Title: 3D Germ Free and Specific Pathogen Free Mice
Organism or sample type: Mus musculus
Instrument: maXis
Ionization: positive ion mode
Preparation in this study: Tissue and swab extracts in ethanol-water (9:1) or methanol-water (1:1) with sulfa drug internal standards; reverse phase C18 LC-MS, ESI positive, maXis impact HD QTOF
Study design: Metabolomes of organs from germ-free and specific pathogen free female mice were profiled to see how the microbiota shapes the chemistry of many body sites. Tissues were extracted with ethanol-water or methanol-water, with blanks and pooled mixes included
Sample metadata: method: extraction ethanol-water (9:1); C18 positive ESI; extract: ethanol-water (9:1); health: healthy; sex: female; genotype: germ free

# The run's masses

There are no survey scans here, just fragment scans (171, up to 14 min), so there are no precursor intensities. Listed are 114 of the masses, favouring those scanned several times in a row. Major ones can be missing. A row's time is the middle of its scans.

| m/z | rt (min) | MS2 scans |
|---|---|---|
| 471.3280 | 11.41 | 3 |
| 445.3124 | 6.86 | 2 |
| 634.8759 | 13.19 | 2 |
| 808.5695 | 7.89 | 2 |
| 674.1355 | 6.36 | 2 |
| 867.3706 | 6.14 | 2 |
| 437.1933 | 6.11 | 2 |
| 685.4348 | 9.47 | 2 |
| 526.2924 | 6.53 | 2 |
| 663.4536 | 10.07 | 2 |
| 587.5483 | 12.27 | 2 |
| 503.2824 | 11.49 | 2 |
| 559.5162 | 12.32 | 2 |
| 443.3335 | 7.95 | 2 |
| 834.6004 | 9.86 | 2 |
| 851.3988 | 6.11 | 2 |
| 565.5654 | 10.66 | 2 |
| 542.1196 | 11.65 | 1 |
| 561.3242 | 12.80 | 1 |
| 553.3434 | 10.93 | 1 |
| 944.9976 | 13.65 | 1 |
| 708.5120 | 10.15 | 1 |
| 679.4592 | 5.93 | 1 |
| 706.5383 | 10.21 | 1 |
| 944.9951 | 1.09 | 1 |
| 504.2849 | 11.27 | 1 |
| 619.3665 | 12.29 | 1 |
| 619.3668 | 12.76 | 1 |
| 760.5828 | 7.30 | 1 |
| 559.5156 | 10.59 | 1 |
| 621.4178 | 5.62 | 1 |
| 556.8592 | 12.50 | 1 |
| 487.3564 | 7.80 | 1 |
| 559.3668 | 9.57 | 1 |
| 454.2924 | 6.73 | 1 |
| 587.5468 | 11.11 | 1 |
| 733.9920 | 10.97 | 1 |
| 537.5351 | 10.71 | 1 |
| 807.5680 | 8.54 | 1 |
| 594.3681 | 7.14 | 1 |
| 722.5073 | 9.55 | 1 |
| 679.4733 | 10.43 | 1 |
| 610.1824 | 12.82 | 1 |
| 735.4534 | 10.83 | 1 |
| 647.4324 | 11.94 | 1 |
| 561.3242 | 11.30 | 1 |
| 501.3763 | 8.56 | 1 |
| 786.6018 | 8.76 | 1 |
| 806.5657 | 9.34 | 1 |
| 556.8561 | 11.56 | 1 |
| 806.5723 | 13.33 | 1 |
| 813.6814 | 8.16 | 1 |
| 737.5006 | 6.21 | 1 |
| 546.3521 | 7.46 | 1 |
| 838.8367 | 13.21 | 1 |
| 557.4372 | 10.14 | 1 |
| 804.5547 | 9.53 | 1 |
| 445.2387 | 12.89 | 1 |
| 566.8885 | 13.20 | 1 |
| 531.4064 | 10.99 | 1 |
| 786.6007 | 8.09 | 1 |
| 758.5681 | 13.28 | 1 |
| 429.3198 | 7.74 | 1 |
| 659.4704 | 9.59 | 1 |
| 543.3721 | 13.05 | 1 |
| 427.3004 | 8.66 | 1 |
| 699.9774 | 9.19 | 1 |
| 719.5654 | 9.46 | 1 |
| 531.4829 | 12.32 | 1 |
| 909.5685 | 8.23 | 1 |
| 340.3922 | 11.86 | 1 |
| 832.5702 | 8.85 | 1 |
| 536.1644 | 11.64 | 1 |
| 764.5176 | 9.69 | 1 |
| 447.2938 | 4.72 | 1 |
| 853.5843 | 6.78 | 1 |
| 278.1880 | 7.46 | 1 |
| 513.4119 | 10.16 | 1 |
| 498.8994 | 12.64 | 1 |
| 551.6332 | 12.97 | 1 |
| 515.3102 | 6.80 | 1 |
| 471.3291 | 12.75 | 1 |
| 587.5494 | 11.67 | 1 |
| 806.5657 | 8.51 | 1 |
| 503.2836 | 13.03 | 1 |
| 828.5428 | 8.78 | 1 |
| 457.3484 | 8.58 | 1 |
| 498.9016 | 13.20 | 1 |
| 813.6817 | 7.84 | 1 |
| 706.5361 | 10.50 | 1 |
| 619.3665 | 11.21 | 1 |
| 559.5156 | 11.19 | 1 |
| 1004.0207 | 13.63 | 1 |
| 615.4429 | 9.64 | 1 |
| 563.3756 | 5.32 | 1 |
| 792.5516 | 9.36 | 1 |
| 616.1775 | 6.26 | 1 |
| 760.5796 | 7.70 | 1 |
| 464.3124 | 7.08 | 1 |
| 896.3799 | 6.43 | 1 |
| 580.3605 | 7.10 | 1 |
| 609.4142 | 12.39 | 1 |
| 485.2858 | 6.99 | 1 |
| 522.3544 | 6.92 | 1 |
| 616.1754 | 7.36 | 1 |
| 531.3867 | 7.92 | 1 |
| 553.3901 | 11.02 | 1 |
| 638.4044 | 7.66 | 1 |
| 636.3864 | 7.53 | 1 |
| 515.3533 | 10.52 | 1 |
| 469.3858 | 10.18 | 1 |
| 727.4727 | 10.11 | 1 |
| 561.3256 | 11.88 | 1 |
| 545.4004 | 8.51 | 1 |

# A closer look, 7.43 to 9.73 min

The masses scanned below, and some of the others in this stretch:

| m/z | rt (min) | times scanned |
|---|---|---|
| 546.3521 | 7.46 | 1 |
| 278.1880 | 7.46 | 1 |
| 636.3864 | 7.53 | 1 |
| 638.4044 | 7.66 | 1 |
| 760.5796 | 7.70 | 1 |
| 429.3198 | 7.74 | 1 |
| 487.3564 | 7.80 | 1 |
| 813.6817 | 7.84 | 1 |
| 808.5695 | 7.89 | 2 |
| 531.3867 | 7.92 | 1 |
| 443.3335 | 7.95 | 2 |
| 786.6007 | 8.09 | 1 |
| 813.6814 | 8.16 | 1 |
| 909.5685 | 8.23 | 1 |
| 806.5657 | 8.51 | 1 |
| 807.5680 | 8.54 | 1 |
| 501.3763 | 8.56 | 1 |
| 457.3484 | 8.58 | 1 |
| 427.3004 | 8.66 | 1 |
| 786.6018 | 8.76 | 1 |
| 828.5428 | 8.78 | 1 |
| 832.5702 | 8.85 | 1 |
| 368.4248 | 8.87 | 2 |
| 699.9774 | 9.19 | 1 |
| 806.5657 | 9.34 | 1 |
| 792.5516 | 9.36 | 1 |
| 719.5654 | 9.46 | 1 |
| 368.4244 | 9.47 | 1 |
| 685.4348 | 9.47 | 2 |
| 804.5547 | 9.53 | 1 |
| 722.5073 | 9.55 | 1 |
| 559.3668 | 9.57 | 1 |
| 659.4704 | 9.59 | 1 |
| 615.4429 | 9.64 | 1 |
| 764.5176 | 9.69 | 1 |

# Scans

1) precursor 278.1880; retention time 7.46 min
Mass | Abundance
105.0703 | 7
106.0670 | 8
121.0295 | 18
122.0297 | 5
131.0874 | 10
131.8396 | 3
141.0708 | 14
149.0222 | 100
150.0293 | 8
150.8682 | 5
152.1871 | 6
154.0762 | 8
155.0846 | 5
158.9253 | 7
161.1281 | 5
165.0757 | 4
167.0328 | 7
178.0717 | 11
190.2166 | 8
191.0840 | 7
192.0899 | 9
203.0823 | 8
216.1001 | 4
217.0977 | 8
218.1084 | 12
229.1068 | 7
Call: Fragments with one fitting formula: 141.0708 C11H9+, 105.0703 C8H9+.

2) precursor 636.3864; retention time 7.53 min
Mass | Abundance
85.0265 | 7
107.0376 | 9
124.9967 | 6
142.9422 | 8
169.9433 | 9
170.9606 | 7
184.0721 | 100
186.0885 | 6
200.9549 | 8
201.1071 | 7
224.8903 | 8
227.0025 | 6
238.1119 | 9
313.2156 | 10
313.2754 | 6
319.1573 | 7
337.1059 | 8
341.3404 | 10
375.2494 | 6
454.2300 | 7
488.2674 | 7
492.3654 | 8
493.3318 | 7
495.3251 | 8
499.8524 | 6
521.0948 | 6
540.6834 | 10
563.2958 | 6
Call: Ion formula probably C31H59NO10P+. Class: Glycerophospholipids.
Peaks: 563.2958 C27H48O10P+ loss of C4H11N; 495.3251 C28H48O5P+; 341.3404 C22H45O2+; 313.2754 C19H37O3+; 186.0885 C5H17NO4P+

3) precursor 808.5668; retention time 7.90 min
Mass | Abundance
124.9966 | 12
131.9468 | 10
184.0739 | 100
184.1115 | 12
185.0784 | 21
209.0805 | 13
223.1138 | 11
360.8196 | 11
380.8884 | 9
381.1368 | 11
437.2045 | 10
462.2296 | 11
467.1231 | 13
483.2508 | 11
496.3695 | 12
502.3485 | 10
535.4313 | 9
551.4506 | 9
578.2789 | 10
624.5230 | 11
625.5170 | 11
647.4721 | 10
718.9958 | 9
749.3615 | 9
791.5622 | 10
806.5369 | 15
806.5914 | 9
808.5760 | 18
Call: Likely formula C42H82NO11P ([M+H]+, ion C42H83NO11P+).
Chance of each structure: CCCCCCCCCCCCCCCC(=O)OCC(COP(=O)([O-])OCC[N+](C)(C)C)OC(=O)CCCCCCCC1OOC(CCCCCCCC)O1 as [M+H]+ (0.45); CCCCCCCCCCCCCCCC(=O)OCC(COP(=O)(O)OCC[N+](C)(C)C)OC(=O)CCCCCCCC1OOOC1CCCCCCCC as [M]+ (0.05); none of these (0.50)
Peaks: 808.5760 C42H83NO11P+ (precursor); 551.4506 C30H63O8+; 502.3485 C23H53NO8P+; 496.3695 C29H53O4P+•; 209.0805 C11H13O4+; 184.1115 C13H14N+; 184.0739 C5H15NO4P+

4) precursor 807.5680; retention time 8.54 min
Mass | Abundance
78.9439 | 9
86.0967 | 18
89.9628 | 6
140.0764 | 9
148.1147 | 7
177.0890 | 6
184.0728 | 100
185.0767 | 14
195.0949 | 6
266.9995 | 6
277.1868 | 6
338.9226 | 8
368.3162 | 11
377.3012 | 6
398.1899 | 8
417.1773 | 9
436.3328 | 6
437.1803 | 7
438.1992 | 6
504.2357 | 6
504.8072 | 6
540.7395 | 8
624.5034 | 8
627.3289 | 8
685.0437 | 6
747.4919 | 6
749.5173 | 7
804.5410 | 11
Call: Tentatively the lipid PC 38:6 (C46H80NO8P, [M+H]+). What was isolated is the M+1 isotope of that ion.

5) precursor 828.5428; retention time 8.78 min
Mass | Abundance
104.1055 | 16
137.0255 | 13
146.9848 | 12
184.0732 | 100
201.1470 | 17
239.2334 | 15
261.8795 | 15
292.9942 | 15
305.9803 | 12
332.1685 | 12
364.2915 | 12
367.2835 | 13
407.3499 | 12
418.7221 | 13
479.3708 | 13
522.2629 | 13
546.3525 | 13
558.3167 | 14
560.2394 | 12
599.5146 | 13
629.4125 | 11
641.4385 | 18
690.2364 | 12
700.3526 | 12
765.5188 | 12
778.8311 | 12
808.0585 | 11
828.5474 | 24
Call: Likely formula C44H78NO11P ([M+H]+, ion C44H79NO11P+). A better scan would help confirm this.
Chance of each structure for C44H78NO11P [M+H]+: CCCCCC=CCC1C(=CC2OC2CCCC(=O)OC(COC(=O)CCCCCCCCCCCCCCC)COP(=O)([O-])OCC[N+](C)(C)C)C(=O)CC1O (0.30); CCC=CCC(O)C=CC1C2CC(OO2)C1CC=CCCCC(=O)OC(COC(=O)CCCCCCCCCCCCCCC)COP(=O)([O-])OCC[N+](C)(C)C (0.03); none of these (0.67)
Peaks: 828.5474 C44H79NO11P+ (precursor); 641.4385 C32H66O10P+ loss of C12H13NO; 599.5146 C36H72O4P+; 560.2394 C26H41O11P+•; 479.3708 C29H51O5+; 407.3499 C26H47O3+; 367.2835 C22H39O4+; 184.0732 C5H15NO4P+; 146.9848 C4H4O4P+

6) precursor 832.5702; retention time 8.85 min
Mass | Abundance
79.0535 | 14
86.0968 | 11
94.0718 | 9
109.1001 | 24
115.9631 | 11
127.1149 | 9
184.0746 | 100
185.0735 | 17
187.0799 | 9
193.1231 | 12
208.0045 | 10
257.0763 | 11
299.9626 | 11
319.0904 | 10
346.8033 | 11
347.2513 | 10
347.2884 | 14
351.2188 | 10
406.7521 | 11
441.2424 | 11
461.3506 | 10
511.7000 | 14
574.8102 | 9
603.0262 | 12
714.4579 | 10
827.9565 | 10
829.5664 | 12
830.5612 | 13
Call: Likely formula C44H82NO11P ([M+H]+, ion C44H83NO11P+).
Chance of each structure for C44H82NO11P [M+H]+: p-isopgf2-pc, CCCCCCCCCCCCCCCC(=O)OCC(COP(=O)([O-])OCC[N+](C)(C)C)OC(=O)CCCC=CCC1C(O)CC(O)C1C=CC(O)CCCCC (0.20); none of these (0.80)
Peaks: 714.4579 C42H67O7P+•; 461.3506 C28H47NO4+•; 193.1231 C12H17O2+; 86.0968 C5H12N+; 79.0535 C6H7+

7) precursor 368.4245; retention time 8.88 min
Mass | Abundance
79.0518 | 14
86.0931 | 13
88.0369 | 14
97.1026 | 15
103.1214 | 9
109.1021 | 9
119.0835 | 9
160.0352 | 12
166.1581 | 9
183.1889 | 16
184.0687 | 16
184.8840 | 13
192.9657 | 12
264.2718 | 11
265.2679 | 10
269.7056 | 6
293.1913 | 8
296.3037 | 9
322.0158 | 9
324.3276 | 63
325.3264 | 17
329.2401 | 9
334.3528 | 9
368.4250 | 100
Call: Ion formula probably C25H54N+. A better scan would help confirm this. Much of the strong signal is not assigned to this ion.

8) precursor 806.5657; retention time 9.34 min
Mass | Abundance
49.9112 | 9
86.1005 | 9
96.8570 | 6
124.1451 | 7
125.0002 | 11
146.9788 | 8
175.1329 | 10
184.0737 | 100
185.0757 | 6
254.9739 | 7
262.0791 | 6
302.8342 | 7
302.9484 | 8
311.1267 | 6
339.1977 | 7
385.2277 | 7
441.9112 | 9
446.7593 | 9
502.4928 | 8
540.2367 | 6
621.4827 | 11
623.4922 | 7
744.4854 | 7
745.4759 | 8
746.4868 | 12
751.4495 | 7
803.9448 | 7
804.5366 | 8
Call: Likely the lipid PC 38:6 (C46H80NO8P, [M+H]+).
Peaks: 746.4868 C43H71O8P+•; 621.4827 C34H70O7P+ loss of C12H11NO; 184.0737 C5H15NO4P+; 175.1329 C9H19O3+; 125.0002 C2H6O4P+

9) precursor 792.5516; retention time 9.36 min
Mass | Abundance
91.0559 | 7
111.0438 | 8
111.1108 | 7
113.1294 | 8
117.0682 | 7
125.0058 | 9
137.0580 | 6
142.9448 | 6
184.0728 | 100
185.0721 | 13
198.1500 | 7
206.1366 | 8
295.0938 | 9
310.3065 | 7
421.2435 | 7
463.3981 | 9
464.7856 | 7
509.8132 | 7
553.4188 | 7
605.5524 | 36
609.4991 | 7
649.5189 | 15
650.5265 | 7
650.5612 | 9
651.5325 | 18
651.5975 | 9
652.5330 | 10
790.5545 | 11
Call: Ion formula probably C45H79NO8P+. Class: Glycerophospholipids.
Peaks: 652.5330 C42H70NO4+ loss of C3H9O4P; 650.5265 C39H73NO4P+ loss of C6H6O4; 605.5524 C39H73O4+ loss of C6H6NO4P; 295.0938 C11H20O7P+; 198.1500 C11H20NO2+; 184.0728 C5H15NO4P+; 111.0438 C6H7O2+

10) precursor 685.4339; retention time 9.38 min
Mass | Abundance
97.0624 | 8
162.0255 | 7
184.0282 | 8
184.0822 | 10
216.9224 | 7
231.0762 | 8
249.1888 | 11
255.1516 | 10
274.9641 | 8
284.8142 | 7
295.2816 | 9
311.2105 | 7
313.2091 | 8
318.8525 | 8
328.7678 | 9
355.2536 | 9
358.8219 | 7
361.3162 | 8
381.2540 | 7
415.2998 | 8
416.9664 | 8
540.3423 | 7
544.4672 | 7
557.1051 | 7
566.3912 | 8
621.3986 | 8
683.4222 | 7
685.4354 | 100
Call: Composition C42H63NaO4P+; not identified further. This ion alone may not settle the call.

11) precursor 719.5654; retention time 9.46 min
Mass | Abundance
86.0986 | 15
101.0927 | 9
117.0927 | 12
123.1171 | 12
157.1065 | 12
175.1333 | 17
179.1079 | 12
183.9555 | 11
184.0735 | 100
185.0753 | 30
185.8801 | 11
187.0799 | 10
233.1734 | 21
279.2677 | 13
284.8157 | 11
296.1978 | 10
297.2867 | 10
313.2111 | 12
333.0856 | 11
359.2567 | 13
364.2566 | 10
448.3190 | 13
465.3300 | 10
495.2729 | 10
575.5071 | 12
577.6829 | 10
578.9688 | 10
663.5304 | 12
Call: Fragments with one fitting formula: 123.1171 C9H15+.

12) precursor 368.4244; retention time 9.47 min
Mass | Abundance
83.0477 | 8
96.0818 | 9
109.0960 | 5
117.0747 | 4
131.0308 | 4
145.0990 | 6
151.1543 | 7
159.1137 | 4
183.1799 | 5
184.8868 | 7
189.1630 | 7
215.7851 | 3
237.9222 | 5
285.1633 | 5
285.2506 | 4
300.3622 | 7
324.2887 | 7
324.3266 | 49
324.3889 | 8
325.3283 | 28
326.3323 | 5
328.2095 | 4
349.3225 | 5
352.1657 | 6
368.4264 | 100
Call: Ion formula probably C25H54N+. A better scan would help confirm this.

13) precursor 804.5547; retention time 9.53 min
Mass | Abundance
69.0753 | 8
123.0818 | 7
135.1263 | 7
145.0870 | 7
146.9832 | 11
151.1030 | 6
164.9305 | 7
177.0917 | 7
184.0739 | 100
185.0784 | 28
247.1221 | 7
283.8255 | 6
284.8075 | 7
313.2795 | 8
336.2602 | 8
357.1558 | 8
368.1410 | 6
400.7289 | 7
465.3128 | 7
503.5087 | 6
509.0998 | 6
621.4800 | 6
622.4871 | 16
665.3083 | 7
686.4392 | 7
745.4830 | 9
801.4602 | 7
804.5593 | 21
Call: Likely the lipid PC 38:7 (C46H78NO8P, [M+H]+).
Peaks: 804.5593 C46H79NO8P+ (precursor); 745.4830 C43H70O8P+ loss of C3H9N; 465.3128 C27H46O4P+; 368.1410 C21H23NO3P+; 184.0739 C5H15NO4P+; 177.0917 C11H13O2+; 146.9832 C4H4O4P+

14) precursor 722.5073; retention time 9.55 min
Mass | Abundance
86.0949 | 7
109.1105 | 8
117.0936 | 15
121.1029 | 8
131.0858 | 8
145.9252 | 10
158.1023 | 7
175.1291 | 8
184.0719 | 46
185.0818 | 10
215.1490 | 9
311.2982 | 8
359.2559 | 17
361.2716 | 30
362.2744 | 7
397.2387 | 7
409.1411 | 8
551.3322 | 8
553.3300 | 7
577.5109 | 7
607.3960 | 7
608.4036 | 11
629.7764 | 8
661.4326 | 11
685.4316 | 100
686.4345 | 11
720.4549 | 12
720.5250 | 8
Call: Ion formula probably C41H73NO7P+. A better scan would help confirm this. Much of the strong signal is not assigned to this ion.

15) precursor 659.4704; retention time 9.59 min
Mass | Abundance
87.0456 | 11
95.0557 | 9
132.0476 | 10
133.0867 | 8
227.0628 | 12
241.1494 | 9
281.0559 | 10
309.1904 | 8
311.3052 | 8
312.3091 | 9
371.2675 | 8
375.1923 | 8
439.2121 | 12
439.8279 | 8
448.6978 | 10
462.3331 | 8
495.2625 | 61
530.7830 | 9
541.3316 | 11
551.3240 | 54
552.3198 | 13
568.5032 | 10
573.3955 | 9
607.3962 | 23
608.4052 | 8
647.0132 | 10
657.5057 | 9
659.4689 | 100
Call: Fragments with one fitting formula: 133.0867 C6H13O3+.

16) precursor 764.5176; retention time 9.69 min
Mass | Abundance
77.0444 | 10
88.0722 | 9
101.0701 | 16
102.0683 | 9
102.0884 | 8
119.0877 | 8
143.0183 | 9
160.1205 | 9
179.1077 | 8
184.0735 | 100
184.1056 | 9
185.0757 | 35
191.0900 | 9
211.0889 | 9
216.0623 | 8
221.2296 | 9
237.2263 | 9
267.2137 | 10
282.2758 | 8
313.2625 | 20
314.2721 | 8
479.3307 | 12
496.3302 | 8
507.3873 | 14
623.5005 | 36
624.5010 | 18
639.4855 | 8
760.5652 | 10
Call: Composition C43H75NO8P+; not identified further. Class: Glycerophospholipids. A better scan would help confirm this.
Peaks: 624.5010 C40H66NO4+ loss of C3H9O4P; 479.3307 C28H48O4P+; 216.0623 C5H15NO6P+; 184.0735 C5H15NO4P+; 179.1077 C11H15O2+

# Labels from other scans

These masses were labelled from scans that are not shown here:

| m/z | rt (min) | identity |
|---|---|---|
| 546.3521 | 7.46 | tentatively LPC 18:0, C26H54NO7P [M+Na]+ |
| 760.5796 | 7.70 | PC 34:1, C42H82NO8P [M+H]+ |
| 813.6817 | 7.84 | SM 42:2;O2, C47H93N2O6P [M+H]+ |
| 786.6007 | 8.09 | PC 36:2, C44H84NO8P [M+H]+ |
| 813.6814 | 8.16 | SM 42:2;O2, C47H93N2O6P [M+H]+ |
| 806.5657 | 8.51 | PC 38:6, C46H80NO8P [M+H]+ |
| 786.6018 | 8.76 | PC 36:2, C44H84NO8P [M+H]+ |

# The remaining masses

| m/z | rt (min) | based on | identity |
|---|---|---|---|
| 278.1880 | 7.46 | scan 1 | no label |
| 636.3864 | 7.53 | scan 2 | tentatively C31H59NO10P+ |
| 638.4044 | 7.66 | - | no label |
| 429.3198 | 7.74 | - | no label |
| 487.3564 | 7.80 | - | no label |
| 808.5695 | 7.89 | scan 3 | probably C42H82NO11P [M+H]+ |
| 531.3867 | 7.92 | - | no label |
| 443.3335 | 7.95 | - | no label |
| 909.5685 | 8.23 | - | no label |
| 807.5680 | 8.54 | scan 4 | perhaps an isotope peak of C46H81NO8P+ |
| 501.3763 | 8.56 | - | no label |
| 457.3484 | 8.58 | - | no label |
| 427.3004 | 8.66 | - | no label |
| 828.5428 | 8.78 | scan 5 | probably C44H78NO11P [M+H]+ |
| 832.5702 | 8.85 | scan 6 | probably C44H82NO11P [M+H]+ |
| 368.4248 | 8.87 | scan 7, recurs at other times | tentatively C25H54N+ (the spectrum may be mixed) (perhaps background, or a peak's tail) |
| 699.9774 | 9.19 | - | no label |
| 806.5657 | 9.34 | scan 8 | likely PC 38:6, C46H80NO8P [M+H]+ |
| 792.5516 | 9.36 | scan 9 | tentatively C45H79NO8P+ |
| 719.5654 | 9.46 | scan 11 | no label |
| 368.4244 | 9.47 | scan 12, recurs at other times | tentatively C25H54N+ (perhaps background, or a peak's tail) |
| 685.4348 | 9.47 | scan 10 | probably C42H63NaO4P+ |
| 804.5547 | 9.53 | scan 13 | likely PC 38:7, C46H78NO8P [M+H]+ |
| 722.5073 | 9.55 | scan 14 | tentatively C41H73NO7P+ (the spectrum may be mixed) |
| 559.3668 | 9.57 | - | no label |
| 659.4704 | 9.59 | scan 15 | no label |
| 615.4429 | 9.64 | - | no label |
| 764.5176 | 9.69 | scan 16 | probably C43H75NO8P+ |